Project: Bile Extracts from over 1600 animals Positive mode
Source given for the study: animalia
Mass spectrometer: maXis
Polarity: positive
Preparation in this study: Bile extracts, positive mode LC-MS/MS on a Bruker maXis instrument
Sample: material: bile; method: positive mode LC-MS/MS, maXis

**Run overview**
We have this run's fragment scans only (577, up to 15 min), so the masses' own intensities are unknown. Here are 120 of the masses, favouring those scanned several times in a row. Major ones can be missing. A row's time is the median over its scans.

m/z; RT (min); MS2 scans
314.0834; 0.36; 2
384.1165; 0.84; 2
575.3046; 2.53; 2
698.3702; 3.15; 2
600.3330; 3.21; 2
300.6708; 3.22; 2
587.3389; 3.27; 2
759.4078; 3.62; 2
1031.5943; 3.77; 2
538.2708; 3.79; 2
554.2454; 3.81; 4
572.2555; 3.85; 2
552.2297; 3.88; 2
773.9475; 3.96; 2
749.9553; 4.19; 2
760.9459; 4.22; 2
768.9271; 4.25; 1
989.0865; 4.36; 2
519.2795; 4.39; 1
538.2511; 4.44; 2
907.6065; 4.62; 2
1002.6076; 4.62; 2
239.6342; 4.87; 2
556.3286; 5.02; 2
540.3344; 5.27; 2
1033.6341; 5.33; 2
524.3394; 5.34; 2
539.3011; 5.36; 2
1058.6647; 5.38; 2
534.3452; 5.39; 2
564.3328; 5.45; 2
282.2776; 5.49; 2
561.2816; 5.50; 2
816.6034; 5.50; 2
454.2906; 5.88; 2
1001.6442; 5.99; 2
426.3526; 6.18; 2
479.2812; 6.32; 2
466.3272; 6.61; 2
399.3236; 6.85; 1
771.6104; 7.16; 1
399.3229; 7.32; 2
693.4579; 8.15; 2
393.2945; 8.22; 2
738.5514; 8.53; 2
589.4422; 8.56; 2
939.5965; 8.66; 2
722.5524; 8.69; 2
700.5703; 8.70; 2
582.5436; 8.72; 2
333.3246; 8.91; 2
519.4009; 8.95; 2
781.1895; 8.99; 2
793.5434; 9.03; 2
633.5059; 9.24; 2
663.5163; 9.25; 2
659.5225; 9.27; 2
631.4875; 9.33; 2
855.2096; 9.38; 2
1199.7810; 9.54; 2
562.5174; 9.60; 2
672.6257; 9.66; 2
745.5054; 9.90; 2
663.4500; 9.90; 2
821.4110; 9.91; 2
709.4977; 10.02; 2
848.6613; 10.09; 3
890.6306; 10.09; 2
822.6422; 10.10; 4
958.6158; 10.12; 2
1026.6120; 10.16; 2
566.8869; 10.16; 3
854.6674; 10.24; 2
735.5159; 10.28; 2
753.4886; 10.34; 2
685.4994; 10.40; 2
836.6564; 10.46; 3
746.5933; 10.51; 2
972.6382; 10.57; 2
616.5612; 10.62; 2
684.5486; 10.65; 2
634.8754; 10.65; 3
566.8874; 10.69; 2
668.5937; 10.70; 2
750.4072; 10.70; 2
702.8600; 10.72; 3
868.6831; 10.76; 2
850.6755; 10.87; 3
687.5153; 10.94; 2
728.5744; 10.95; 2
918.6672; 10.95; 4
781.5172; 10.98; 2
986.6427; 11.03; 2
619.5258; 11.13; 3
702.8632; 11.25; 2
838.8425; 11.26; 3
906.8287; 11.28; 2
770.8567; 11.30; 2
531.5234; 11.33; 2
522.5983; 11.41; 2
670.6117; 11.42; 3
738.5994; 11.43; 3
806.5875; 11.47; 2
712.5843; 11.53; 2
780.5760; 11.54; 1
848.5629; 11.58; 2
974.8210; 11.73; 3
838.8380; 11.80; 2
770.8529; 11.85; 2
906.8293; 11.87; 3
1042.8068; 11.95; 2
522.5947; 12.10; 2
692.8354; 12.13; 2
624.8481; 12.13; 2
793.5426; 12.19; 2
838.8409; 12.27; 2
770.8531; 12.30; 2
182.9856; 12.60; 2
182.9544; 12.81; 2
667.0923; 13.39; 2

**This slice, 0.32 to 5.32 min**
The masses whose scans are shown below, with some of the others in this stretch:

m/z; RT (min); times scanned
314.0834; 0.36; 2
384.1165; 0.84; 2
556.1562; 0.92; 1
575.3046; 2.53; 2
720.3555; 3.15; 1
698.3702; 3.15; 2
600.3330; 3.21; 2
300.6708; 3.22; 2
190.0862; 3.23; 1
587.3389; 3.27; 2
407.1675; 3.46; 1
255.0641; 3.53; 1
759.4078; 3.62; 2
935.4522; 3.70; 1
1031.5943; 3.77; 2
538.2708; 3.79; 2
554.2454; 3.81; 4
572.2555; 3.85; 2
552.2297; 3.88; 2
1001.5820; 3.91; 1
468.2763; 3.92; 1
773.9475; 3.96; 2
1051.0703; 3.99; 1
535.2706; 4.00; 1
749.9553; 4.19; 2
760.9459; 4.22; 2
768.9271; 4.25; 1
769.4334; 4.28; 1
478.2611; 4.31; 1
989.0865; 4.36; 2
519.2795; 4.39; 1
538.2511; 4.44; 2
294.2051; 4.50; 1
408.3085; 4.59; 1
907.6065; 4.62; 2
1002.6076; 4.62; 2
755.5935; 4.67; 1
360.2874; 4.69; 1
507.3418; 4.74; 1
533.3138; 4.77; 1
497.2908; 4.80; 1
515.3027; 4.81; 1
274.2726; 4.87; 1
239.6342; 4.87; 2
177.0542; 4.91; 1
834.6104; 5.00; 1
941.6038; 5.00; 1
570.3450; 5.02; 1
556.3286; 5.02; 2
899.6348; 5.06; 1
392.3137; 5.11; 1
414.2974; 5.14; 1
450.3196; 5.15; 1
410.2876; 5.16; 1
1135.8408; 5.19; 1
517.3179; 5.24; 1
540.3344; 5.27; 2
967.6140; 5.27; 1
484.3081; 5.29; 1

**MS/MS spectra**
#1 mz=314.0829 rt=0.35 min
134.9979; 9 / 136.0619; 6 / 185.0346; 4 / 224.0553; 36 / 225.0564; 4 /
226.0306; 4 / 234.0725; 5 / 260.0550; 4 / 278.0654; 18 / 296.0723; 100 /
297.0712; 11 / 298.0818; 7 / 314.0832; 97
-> Tentatively N-Fructosyl pyroglutamate, O=C(O)C1CCC(=O)N1CC1(O)OC(CO)C(O)C1O or a related isomer (C11H17NO8, [M+Na]+). Estimated probability 0.52.
Structure candidates for C11H17NO8 [M+Na]+, most likely first: N-Fructosyl pyroglutamate, O=C(O)C1CCC(=O)N1CC1(O)OC(CO)C(O)C1O, p=0.17 | O=C(O)C1CCC(=O)N1CC1(O)OCC(O)C(O)C1O, p=0.09 | none of these, p=0.74
Annotated peaks: 136.0619 = C4H10NO4+ (loss of C7H7NaO4) | 224.0553 = C10H10NO5+ | 226.0306 = C7H9NNaO6+ (loss of C4H8O2) | 234.0725 = C10H13NNaO4+ (loss of CH4O4) | 296.0723 = C11H15NNaO7+ (loss of H2O) | 314.0832 = C11H17NNaO8+ precursor

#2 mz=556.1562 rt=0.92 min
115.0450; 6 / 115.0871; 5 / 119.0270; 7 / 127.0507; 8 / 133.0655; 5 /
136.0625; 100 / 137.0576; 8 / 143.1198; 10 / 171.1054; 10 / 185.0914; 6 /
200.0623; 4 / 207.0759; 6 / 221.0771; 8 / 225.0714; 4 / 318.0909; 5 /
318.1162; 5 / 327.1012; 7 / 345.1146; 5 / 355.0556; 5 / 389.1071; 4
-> [M+H]+ of C20H26N7O10P; best candidate, uncertain: Cc1cn(C2CC(OP(=O)(O)OCC3OC(n4cnc5c(N)ncnc54)CC3O)C(CO)O2)c(=O)[nH]c1=O. Estimated probability 0.57.
Annotated peaks: 115.0871 = C5H11N2O+ | 133.0655 = C9H9O+

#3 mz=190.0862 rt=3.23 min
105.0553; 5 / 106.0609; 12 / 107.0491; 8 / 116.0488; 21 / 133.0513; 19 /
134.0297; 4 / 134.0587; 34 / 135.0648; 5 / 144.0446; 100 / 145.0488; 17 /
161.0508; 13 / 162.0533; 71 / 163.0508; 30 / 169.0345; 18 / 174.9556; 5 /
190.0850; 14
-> Ion C11H12NO2+, likely [M+H]+ of C11H11NO2; structure open. Estimated probability 0.86.
Annotated peaks: 107.0491 = C7H7O+ (loss of C4H5NO) | 116.0488 = C8H6N+ (loss of C3H6O2) | 134.0587 = C8H8NO+ (loss of C3H4O) | 144.0446 = C9H6NO+ (loss of C2H6O) | 162.0533 = C9H8NO2+ (loss of C2H4) | 190.0850 = C11H12NO2+ precursor

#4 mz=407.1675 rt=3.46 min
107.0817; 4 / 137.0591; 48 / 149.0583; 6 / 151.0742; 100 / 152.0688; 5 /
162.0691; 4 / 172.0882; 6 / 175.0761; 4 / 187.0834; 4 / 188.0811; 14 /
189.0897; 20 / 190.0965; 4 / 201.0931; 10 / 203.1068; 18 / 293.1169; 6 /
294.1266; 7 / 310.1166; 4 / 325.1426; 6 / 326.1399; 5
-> Best ion formula, uncertain: C21H27O8+. Estimated probability 0.52.
Annotated peaks: 137.0591 = C8H9O2+ | 149.0583 = C9H9O2+ | 151.0742 = C9H11O2+ | 175.0761 = C11H11O2+ | 189.0897 = C12H13O2+ | 203.1068 = C13H15O2+ | 293.1169 = C19H17O3+ | 325.1426 = C20H21O4+

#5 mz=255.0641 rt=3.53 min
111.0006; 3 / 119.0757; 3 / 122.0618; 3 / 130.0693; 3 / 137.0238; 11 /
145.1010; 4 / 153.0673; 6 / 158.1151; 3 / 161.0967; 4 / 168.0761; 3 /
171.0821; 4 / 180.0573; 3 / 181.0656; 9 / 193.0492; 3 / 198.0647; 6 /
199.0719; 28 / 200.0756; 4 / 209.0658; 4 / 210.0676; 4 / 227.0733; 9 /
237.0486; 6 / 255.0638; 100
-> Ion formula C15H11O4+; adduct and structure open.

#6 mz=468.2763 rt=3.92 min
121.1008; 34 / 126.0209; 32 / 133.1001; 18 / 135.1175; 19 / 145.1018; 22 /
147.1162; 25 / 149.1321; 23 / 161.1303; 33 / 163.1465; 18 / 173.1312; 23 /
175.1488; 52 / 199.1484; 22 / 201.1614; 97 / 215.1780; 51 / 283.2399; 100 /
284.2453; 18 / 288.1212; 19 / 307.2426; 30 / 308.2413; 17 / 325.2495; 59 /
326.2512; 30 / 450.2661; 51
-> [M+H-H2O]+ of C25H43NO6S: CC(CC(=O)NCCS(=O)(=O)O)C1CCC2C3C(O)CC4CC(O)CCC4(C)C3CCC12C, or an isomer much like it. Estimated probability 0.93. Class: Steroids and steroid derivatives.
Structure candidates for C25H43NO6S [M+H-H2O]+, most likely first: CC(CC(=O)NCCS(=O)(=O)O)C1CCC2C3C(O)CC4CC(O)CCC4(C)C3CCC12C, p=0.21 | none of these, p=0.79
Annotated peaks: 121.1008 = C9H13+ | 126.0209 = C2H8NO3S+ | 133.1001 = C10H13+ | 135.1175 = C10H15+ | 145.1018 = C11H13+ | 147.1162 = C11H15+ | 149.1321 = C11H17+ | 161.1303 = C12H17+ | 163.1465 = C12H19+ | 173.1312 = C13H17+ | 175.1488 = C13H19+ | 199.1484 = C15H19+ | 201.1614 = C15H21+ | 215.1780 = C16H23+ | 283.2399 = C21H31+ (loss of C4H11NO5S) | 325.2495 = C23H33O+ | 326.2512 = C19H36NOS+ (loss of C6H6O4) | 450.2661 = C25H40NO4S+ (loss of H2O)

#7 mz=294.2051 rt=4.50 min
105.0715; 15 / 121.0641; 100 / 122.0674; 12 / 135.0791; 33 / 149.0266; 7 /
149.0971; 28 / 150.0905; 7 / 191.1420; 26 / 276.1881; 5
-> Ion formula C17H28NO3+; adduct and structure open. Estimated probability 1.00. Class: Benzene and substituted derivatives.
Annotated peaks: 121.0641 = C8H9O+ (loss of C9H19NO2) | 135.0791 = C9H11O+ (loss of C8H17NO2) | 149.0971 = C10H13O+ (loss of C7H15NO2) | 150.0905 = C9H12NO+ (loss of C8H16O2) | 191.1420 = C13H19O+ (loss of C4H9NO2)

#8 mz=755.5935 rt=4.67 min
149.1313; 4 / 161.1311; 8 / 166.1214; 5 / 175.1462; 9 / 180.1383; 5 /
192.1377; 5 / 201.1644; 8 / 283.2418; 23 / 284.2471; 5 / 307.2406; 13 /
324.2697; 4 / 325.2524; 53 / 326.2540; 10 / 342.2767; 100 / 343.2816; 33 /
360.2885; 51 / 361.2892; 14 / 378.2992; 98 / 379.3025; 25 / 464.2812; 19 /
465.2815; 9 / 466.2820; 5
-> Ion formula C46H79N2O6+; adduct and structure open. Estimated probability 0.97. Class: Steroids and steroid derivatives.
Annotated peaks: 149.1313 = C11H17+ | 161.1311 = C12H17+ | 166.1214 = C10H16NO+ | 175.1462 = C13H19+ | 180.1383 = C11H18NO+ | 192.1377 = C12H18NO+ | 201.1644 = C15H21+ | 283.2418 = C21H31+ | 324.2697 = C23H34N+ | 325.2524 = C23H33O+ | 342.2767 = C23H36NO+ | 360.2885 = C23H38NO2+ | 378.2992 = C23H40NO3+

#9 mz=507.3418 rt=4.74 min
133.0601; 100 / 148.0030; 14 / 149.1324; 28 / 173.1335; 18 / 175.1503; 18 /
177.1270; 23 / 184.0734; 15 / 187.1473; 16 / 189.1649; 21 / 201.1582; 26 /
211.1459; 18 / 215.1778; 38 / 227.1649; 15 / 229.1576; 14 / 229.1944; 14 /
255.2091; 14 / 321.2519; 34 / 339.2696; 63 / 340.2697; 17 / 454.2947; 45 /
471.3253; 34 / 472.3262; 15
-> Likely Asn-UDCA, CC(CCC(=O)NC(CC(N)=O)C(=O)O)C1CCC2C3C(O)CC4CC(O)CCC4(C)C3CCC12C or a close isomer (C28H46N2O6, [M+H]+). Estimated probability 0.84. Class: Steroids and steroid derivatives.
Structure candidates for C28H46N2O6 [M+H]+, most likely first: Asn-UDCA, CC(CCC(=O)NC(CC(N)=O)C(=O)O)C1CCC2C3C(O)CC4CC(O)CCC4(C)C3CCC12C, p=0.10 | none of these, p=0.90
Annotated peaks: 133.0601 = C4H9N2O3+ | 149.1324 = C11H17+ | 173.1335 = C13H17+ | 177.1270 = C12H17O+ | 187.1473 = C14H19+ | 189.1649 = C14H21+ | 201.1582 = C10H21N2O2+ | 215.1778 = C16H23+ | 227.1649 = C13H23O3+ | 229.1576 = C16H21O+ | 229.1944 = C17H25+ | 255.2091 = C19H27+ | 321.2519 = C19H33N2O2+ (loss of C9H14O4) | 339.2696 = C24H35O+ (loss of C4H12N2O5) | 454.2947 = C28H40NO4+ (loss of 2 H2O + NH3) | 471.3253 = C28H43N2O4+ (loss of 2 H2O)

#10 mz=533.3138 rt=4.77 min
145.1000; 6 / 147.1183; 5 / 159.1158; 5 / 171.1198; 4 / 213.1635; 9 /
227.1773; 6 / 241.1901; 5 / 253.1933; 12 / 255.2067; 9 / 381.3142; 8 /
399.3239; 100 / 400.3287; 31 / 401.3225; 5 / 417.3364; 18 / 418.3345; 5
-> Ion C27H49O8S+, likely [M+H]+ of C27H48O8S; structure open. Estimated probability 0.95. Class: Steroids and steroid derivatives.
Structure candidates for C27H48O8S [M+H]+, most likely first: 5b-Cyprinol sulfate, CC(CCCC(CO)COS(=O)(=O)O)C1CCC2C3C(O)CC4CC(O)CCC4(C)C3CC(O)C12C, p=0.25 | CC(CCCC(CO)CO)C1CCC2C3C(O)CC4CC(OS(=O)(=O)O)CCC4(C)C3CC(O)C12C, p=0.09 | CC(CO)C(CCC(C)C1CCC2C3C(O)CC4CC(O)CCC4(C)C3CC(O)C12C)OS(=O)(=O)O (in silico), p=0.03 | none of these, p=0.63
Annotated peaks: 145.1000 = C11H13+ | 147.1183 = C8H19S+ | 159.1158 = C12H15+ | 171.1198 = C10H19S+ | 213.1635 = C16H21+ | 227.1773 = C17H23+ | 253.1933 = C19H25+ | 381.3142 = C24H45OS+ (loss of C3H4O7) | 399.3239 = C24H47O2S+ (loss of C3H2O6) | 401.3225 = C23H45O5+ (loss of C4H4O3S) | 417.3364 = C24H49O3S+ (loss of C3O5)

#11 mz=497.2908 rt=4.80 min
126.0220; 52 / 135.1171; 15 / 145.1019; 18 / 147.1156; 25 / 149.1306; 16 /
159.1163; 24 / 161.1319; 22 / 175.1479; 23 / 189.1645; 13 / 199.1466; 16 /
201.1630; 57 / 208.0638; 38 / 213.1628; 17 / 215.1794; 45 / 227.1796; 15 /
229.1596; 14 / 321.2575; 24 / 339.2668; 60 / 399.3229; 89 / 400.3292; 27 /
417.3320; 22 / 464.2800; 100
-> Ion formula C27H45O6S+; adduct and structure open. Estimated probability 0.95. Class: Steroids and steroid derivatives.
Annotated peaks: 135.1171 = C10H15+ | 145.1019 = C11H13+ | 147.1156 = C11H15+ | 149.1306 = C11H17+ | 159.1163 = C12H15+ | 161.1319 = C12H17+ | 175.1479 = C13H19+ | 199.1466 = C15H19+ | 201.1630 = C15H21+ | 213.1628 = C16H21+ | 215.1794 = C16H23+ | 399.3229 = C27H43O2+ (loss of H2O4S) | 417.3320 = C27H45O3+ (loss of SO3)

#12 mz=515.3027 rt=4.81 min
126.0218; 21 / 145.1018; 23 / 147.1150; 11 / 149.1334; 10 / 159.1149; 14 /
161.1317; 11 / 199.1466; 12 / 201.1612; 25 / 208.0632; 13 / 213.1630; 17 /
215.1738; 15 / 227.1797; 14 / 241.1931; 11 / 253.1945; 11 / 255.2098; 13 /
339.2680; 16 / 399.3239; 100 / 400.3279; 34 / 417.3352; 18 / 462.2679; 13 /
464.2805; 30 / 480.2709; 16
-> Likely 5b-Cyprinol sulfate, CC(CCCC(CO)COS(=O)(=O)O)C1CCC2C3C(O)CC4CC(O)CCC4(C)C3CC(O)C12C or a close isomer (C27H48O8S, [M+H-H2O]+). Estimated probability 0.82. Class: Steroids and steroid derivatives.
Structure candidates for C27H48O8S [M+H-H2O]+, most likely first: 5b-Cyprinol sulfate, CC(CCCC(CO)COS(=O)(=O)O)C1CCC2C3C(O)CC4CC(O)CCC4(C)C3CC(O)C12C, p=0.15 | CC(CCCC(CO)CO)C1CCC2C3C(O)CC4CC(OS(=O)(=O)O)CCC4(C)C3CC(O)C12C, p=0.04 | none of these, p=0.81
Annotated peaks: 145.1018 = C11H13+ | 147.1150 = C11H15+ | 149.1334 = C11H17+ | 159.1149 = C12H15+ | 161.1317 = C12H17+ | 199.1466 = C15H19+ | 201.1612 = C15H21+ | 213.1630 = C16H21+ | 241.1931 = C18H25+ | 253.1945 = C19H25+ | 255.2098 = C19H27+ | 399.3239 = C24H47O2S+ (loss of C3O5) | 417.3352 = C27H45O3+ (loss of H2O4S)

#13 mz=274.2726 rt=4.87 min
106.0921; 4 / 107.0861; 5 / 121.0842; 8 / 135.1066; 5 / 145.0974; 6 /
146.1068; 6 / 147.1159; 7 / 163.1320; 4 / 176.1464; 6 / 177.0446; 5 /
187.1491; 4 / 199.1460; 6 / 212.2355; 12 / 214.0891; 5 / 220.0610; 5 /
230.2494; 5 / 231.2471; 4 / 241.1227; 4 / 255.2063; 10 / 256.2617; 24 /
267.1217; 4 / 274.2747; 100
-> Best ion formula, uncertain: C16H36NO2+.

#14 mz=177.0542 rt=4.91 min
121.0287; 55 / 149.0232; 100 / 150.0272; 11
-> [M+H-H2O]+ of C10H10O4; best candidate, uncertain: Monoethyl phthalate, CCOC(=O)c1ccccc1C(=O)O. Estimated probability 0.60.
Structure candidates for C10H10O4 [M+H-H2O]+, most likely first: Monoethyl phthalate, CCOC(=O)c1ccccc1C(=O)O, p=0.60 | none of these, p=0.40
Annotated peaks: 121.0287 = C7H5O2+ (loss of C3H4O) | 149.0232 = C8H5O3+ (loss of C2H4)

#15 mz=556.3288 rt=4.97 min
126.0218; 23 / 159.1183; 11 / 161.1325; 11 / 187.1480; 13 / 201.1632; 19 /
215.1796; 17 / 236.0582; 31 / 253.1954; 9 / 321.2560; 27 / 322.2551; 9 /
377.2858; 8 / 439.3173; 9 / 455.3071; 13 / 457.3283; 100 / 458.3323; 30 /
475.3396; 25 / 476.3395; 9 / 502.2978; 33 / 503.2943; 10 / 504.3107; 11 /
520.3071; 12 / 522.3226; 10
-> Best ion formula, uncertain: C29H50NO7S+. A better scan would help confirm this. Estimated probability 0.75.
Annotated peaks: 126.0218 = C2H8NO3S+ | 159.1183 = C9H19S+ | 161.1325 = C12H17+ | 187.1480 = C14H19+ | 201.1632 = C15H21+ | 236.0582 = C8H14NO5S+ | 475.3396 = C29H47O5+ (loss of H3NO2S) | 502.2978 = C29H44NO4S+ (loss of 3 H2O) | 520.3071 = C29H46NO5S+ (loss of 2 H2O)

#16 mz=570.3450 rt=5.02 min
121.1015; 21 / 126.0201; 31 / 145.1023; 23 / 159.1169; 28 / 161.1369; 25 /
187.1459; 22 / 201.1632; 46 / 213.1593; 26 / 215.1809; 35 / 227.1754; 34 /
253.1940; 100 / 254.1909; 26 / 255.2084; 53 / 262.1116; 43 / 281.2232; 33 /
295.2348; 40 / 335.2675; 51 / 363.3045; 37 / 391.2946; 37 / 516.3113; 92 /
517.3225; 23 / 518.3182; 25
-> Ion C30H52NO7S+, likely [M+H]+ of C30H51NO7S; structure open. Estimated probability 0.76. Class: Steroids and steroid derivatives.
Structure candidates, most likely first: CC(C=CC(C)C1CCC2C3C(O)CC4CC(O)CCC4(C)C3CC(O)C12C)C(C)C(=O)NCCS(=O)(=O)O as [M+H]+ (in silico), p=0.10 | CC(CCC(C)(O)C(C)C(=O)NCCS(=O)(=O)O)C1CCC2C3C(O)CC4CC(O)CCC4(C)C3CC(O)C12C as [M+H-H2O]+ (in silico), p=0.04 | none of these, p=0.86
Annotated peaks: 121.1015 = C9H13+ | 159.1169 = C12H15+ | 161.1369 = C9H21S+ | 187.1459 = C14H19+ | 201.1632 = C15H21+ | 253.1940 = C19H25+ | 255.2084 = C19H27+ | 262.1116 = C11H20NO4S+ | 281.2232 = C21H29+ | 391.2946 = C28H39O+ | 516.3113 = C30H46NO4S+ (loss of 3 H2O) | 517.3225 = C27H49O7S+ (loss of C3H3N)

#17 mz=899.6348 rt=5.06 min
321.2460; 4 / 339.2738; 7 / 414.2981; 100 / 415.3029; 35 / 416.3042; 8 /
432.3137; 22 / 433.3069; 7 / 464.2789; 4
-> Ion formula C52H87N2O10+; adduct and structure open. Estimated probability 1.00. Class: Steroids and steroid derivatives.
Annotated peaks: 414.2981 = C26H40NO3+

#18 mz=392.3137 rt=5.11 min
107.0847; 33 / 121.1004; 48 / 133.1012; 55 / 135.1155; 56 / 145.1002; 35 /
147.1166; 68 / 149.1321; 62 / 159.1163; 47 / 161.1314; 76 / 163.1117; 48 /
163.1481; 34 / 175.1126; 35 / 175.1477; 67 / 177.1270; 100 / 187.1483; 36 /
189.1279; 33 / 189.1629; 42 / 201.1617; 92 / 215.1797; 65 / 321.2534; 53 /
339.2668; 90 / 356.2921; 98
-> Ion C24H42NO3+, likely [M+H]+ of C24H41NO3; structure open. Estimated probability 0.97.
Structure candidates for C24H41NO3 [M+H]+, most likely first: CC(CCC(N)=O)C1CCC2C3C(O)CC4CC(O)CCC4(C)C3CCC12C, p=0.25 | CC(CCC(N)=O)C1CCC2C3CC(O)C4CC(O)CCC4(C)C3CCC12C (in silico), p=0.08 | none of these, p=0.67
Annotated peaks: 107.0847 = C8H11+ | 121.1004 = C9H13+ | 133.1012 = C10H13+ | 135.1155 = C10H15+ | 145.1002 = C11H13+ | 147.1166 = C11H15+ | 149.1321 = C11H17+ | 159.1163 = C12H15+ | 161.1314 = C12H17+ | 163.1117 = C11H15O+ | 163.1481 = C12H19+ | 175.1126 = C12H15O+ | 175.1477 = C13H19+ | 177.1270 = C12H17O+ | 187.1483 = C14H19+ | 189.1279 = C13H17O+ | 189.1629 = C14H21+ | 201.1617 = C15H21+ (loss of C9H21NO3) | 215.1797 = C16H23+ (loss of C8H19NO3) | 321.2534 = C24H33+ | 339.2668 = C24H35O+ (loss of 2 H2O + NH3) | 356.2921 = C24H38NO+ (loss of 2 H2O)

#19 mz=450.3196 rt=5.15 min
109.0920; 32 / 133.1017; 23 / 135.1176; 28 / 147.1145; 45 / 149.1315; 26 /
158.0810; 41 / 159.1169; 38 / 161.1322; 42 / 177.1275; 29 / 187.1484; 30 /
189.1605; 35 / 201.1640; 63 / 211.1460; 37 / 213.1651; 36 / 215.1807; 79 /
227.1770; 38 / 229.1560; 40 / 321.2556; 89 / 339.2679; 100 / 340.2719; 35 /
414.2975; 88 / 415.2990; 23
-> Likely Glycoursodeoxycholic acid, CC(CCC(=O)NCC(=O)O)C1CCC2C3C(O)CC4CC(O)CCC4(C)C3CCC12C (C26H43NO5, [M+H]+). Estimated probability 0.77. Class: Steroids and steroid derivatives. A better scan would help confirm this.
Structure candidates for C26H43NO5 [M+H]+, most likely first: Glycoursodeoxycholic acid, CC(CCC(=O)NCC(=O)O)C1CCC2C3C(O)CC4CC(O)CCC4(C)C3CCC12C, p=0.77 | glycodeoxycholic acid, CC(CCC(=O)NCC(=O)O)C1CCC2C3CCC4CC(O)CCC4(C)C3CC(O)C12C, p=0.03 | none of these, p=0.20
Annotated peaks: 133.1017 = C10H13+ | 135.1176 = C10H15+ | 147.1145 = C11H15+ | 149.1315 = C11H17+ | 158.0810 = C7H12NO3+ (*C(C)CCC(=O)NCC(=O)O) | 159.1169 = C12H15+ | 161.1322 = C12H17+ | 177.1275 = C12H17O+ | 187.1484 = C14H19+ | 201.1640 = C15H21+ | 211.1460 = C16H19+ | 213.1651 = C16H21+ | 215.1807 = C16H23+ | 227.1770 = C17H23+ | 229.1560 = C16H21O+ | 321.2556 = C24H33+ | 339.2679 = C24H35O+ | 414.2975 = C26H40NO3+ (loss of 2 H2O)

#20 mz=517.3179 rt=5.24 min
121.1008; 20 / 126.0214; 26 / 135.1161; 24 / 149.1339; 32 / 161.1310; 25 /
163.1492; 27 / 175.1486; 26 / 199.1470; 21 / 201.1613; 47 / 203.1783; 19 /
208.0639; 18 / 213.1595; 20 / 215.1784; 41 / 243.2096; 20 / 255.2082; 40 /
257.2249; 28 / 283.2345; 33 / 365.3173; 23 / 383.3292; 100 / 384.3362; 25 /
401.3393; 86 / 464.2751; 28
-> Ion C27H49O7S+, likely [M+H]+ of C27H48O7S; structure open. Estimated probability 0.93. Class: Steroids and steroid derivatives.
Annotated peaks: 121.1008 = C9H13+ | 135.1161 = C10H15+ | 149.1339 = C11H17+ | 161.1310 = C12H17+ | 163.1492 = C12H19+ | 175.1486 = C13H19+ | 199.1470 = C15H19+ | 201.1613 = C15H21+ | 203.1783 = C15H23+ | 215.1784 = C16H23+ | 243.2096 = C18H27+ | 255.2082 = C19H27+ | 257.2249 = C19H29+ | 383.3292 = C24H47OS+ (loss of C3H2O6) | 401.3393 = C24H49O2S+ (loss of C3O5)

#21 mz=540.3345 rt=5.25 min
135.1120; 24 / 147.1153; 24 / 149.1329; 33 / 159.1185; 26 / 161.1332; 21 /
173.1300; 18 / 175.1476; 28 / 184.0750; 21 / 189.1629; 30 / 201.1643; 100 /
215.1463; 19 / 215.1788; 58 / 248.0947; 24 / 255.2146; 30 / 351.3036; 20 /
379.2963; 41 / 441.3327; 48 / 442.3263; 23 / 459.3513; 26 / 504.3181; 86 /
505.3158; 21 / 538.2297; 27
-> Best ion formula, uncertain: C29H50NO6S+. Estimated probability 0.88. Class: Steroids and steroid derivatives. A better scan would help confirm this.
Annotated peaks: 147.1153 = C11H15+ | 149.1329 = C11H17+ | 159.1185 = C9H19S+ | 161.1332 = C12H17+ | 173.1300 = C13H17+ | 175.1476 = C13H19+ | 184.0750 = C12H10NO+ | 189.1629 = C14H21+ | 215.1463 = C12H23OS+ | 215.1788 = C16H23+ | 248.0947 = C10H18NO4S+ | 255.2146 = C16H31S+ | 379.2963 = C27H39O+ | 441.3327 = C29H45O3+ | 504.3181 = C29H46NO4S+ (loss of 2 H2O)

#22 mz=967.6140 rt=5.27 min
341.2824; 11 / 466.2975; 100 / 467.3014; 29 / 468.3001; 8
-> Ion formula C52H91N2O10S2+; adduct and structure open. Estimated probability 0.95. Class: Steroids and steroid derivatives.

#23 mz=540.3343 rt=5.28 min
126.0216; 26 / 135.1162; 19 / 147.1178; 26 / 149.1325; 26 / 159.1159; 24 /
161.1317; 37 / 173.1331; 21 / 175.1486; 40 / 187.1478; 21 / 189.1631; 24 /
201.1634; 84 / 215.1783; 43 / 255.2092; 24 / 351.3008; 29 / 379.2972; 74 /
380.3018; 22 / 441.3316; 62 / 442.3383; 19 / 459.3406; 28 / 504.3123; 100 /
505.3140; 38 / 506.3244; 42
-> Ion formula C29H50NO6S+; adduct and structure open. Estimated probability 0.99.
Annotated peaks: 126.0216 = C2H8NO3S+ | 135.1162 = C10H15+ | 147.1178 = C11H15+ | 149.1325 = C11H17+ | 159.1159 = C12H15+ | 161.1317 = C12H17+ | 173.1331 = C13H17+ | 175.1486 = C13H19+ | 187.1478 = C14H19+ | 189.1631 = C14H21+ | 201.1634 = C15H21+ | 215.1783 = C16H23+ | 255.2092 = C19H27+ | 351.3008 = C26H39+ | 379.2972 = C27H39O+ | 441.3316 = C29H45O3+ | 442.3383 = C25H48NO3S+ (loss of C4H2O3) | 459.3406 = C29H47O4+ (loss of H3NO2S) | 504.3123 = C29H46NO4S+ (loss of 2 H2O)

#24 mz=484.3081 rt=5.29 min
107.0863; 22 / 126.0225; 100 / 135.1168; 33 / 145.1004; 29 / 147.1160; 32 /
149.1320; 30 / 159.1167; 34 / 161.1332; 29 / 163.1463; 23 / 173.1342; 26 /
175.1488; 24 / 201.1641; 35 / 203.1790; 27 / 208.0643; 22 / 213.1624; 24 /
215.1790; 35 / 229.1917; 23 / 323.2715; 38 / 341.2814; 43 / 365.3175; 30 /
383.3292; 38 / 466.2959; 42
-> [M+H]+ of C26H45NO5S; best candidate, uncertain: Taurolithocholic acid, CC(CCC(=O)NCCS(=O)(=O)O)C1CCC2C3CCC4CC(O)CCC4(C)C3CCC12C. Estimated probability 0.56.
Structure candidates for C26H45NO5S [M+H]+, most likely first: Taurolithocholic acid, CC(CCC(=O)NCCS(=O)(=O)O)C1CCC2C3CCC4CC(O)CCC4(C)C3CCC12C, p=0.56 | CC(CCC(=O)NCCS(=O)(=O)O)C1CCC2C3CCC4CC(O)CCC4(C)C3CC(C)C12, p=0.04 | none of these, p=0.40
Annotated peaks: 107.0863 = C8H11+ | 126.0225 = C2H8NO3S+ | 135.1168 = C10H15+ | 145.1004 = C11H13+ | 147.1160 = C11H15+ | 149.1320 = C11H17+ | 159.1167 = C12H15+ | 161.1332 = C12H17+ | 163.1463 = C12H19+ | 173.1342 = C10H21S+ | 175.1488 = C13H19+ | 201.1641 = C15H21+ | 203.1790 = C15H23+ | 208.0643 = C7H14NO4S+ | 213.1624 = C16H21+ | 215.1790 = C16H23+ | 229.1917 = C17H25+ | 323.2715 = C24H35+ | 341.2814 = C24H37O+ | 466.2959 = C26H44NO4S+ (loss of H2O)

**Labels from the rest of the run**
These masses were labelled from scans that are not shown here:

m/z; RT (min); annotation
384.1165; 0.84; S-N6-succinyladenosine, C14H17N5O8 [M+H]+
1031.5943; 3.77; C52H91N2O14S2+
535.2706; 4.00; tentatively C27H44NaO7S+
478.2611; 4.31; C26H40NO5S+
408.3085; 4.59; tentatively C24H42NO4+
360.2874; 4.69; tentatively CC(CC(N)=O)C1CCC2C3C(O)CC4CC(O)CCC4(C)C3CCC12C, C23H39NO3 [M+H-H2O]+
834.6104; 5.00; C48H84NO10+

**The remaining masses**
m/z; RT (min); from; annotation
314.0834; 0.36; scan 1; tentatively N-Fructosyl pyroglutamate or an isomer, C11H17NO8 [M+Na]+
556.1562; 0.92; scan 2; tentatively Cc1cn(C2CC(OP(=O)(O)OCC3OC(n4cnc5c(N)ncnc54)CC3O)C(CO)O2)c(=O)[nH]c1=O, C20H26N7O10P [M+H]+
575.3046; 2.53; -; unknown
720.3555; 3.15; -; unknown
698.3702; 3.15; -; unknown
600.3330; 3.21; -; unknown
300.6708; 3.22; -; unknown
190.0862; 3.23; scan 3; probably C11H11NO2 [M+H]+
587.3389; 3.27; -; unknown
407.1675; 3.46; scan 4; tentatively C21H27O8+
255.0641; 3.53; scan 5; probably C15H11O4+
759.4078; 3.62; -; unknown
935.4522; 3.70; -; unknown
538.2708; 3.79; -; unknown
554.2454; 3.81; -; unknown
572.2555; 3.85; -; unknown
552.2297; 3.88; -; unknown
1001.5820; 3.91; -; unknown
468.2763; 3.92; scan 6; CC(CC(=O)NCCS(=O)(=O)O)C1CCC2C3C(O)CC4CC(O)CCC4(C)C3CCC12C or an isomer, C25H43NO6S [M+H-H2O]+
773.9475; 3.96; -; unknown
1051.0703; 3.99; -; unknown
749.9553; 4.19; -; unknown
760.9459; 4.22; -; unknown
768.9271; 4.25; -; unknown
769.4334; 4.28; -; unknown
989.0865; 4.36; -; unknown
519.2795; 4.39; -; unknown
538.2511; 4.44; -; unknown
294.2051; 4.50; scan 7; C17H28NO3+
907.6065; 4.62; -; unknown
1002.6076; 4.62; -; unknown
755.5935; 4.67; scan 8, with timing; probably [2M+H]+ of the molecule that gives 360.2874 (C23H39NO3)
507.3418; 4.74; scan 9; likely Asn-UDCA or an isomer, C28H46N2O6 [M+H]+
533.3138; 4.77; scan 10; probably C27H48O8S [M+H]+
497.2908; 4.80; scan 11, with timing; probably [M+H-2H2O]+ of the molecule that gives 515.3027 (likely 5b-Cyprinol sulfate or an isomer)
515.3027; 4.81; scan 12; likely 5b-Cyprinol sulfate or an isomer, C27H48O8S [M+H-H2O]+
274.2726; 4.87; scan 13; tentatively C16H36NO2+
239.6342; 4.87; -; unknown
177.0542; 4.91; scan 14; tentatively Monoethyl phthalate, C10H10O4 [M+H-H2O]+, usually a lab contaminant
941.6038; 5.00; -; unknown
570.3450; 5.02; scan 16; probably C30H51NO7S [M+H]+
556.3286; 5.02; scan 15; tentatively C29H50NO7S+
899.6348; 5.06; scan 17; C52H87N2O10+
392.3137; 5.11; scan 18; probably C24H41NO3 [M+H]+
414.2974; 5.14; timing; probably [M+H-2H2O]+ of the molecule that gives 450.3196 (likely Glycoursodeoxycholic acid)
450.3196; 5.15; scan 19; likely Glycoursodeoxycholic acid, C26H43NO5 [M+H]+
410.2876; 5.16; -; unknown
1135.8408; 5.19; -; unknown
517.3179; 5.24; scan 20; probably C27H48O7S [M+H]+
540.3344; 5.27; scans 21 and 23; tentatively C29H50NO6S+
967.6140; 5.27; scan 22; C52H91N2O10S2+
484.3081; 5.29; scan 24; tentatively Taurolithocholic acid, C26H45NO5S [M+H]+

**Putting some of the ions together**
- At 4.69 min, 2 masses probably come from one molecule, tentatively CC(CC(N)=O)C1CCC2C3C(O)CC4CC(O)CCC4(C)C3CCC12C (C23H39NO3): 360.2874 [M+H-H2O]+ and 755.5935 [2M+H]+.
- At 4.81 min, 2 masses probably come from one molecule, likely 5b-Cyprinol sulfate or an isomer (C27H48O8S): 515.3027 [M+H-H2O]+ and 497.2908 [M+H-2H2O]+.
- At 5.15 min, 2 masses probably come from one molecule, likely Glycoursodeoxycholic acid (C26H43NO5): 450.3196 [M+H]+ and 414.2974 [M+H-2H2O]+.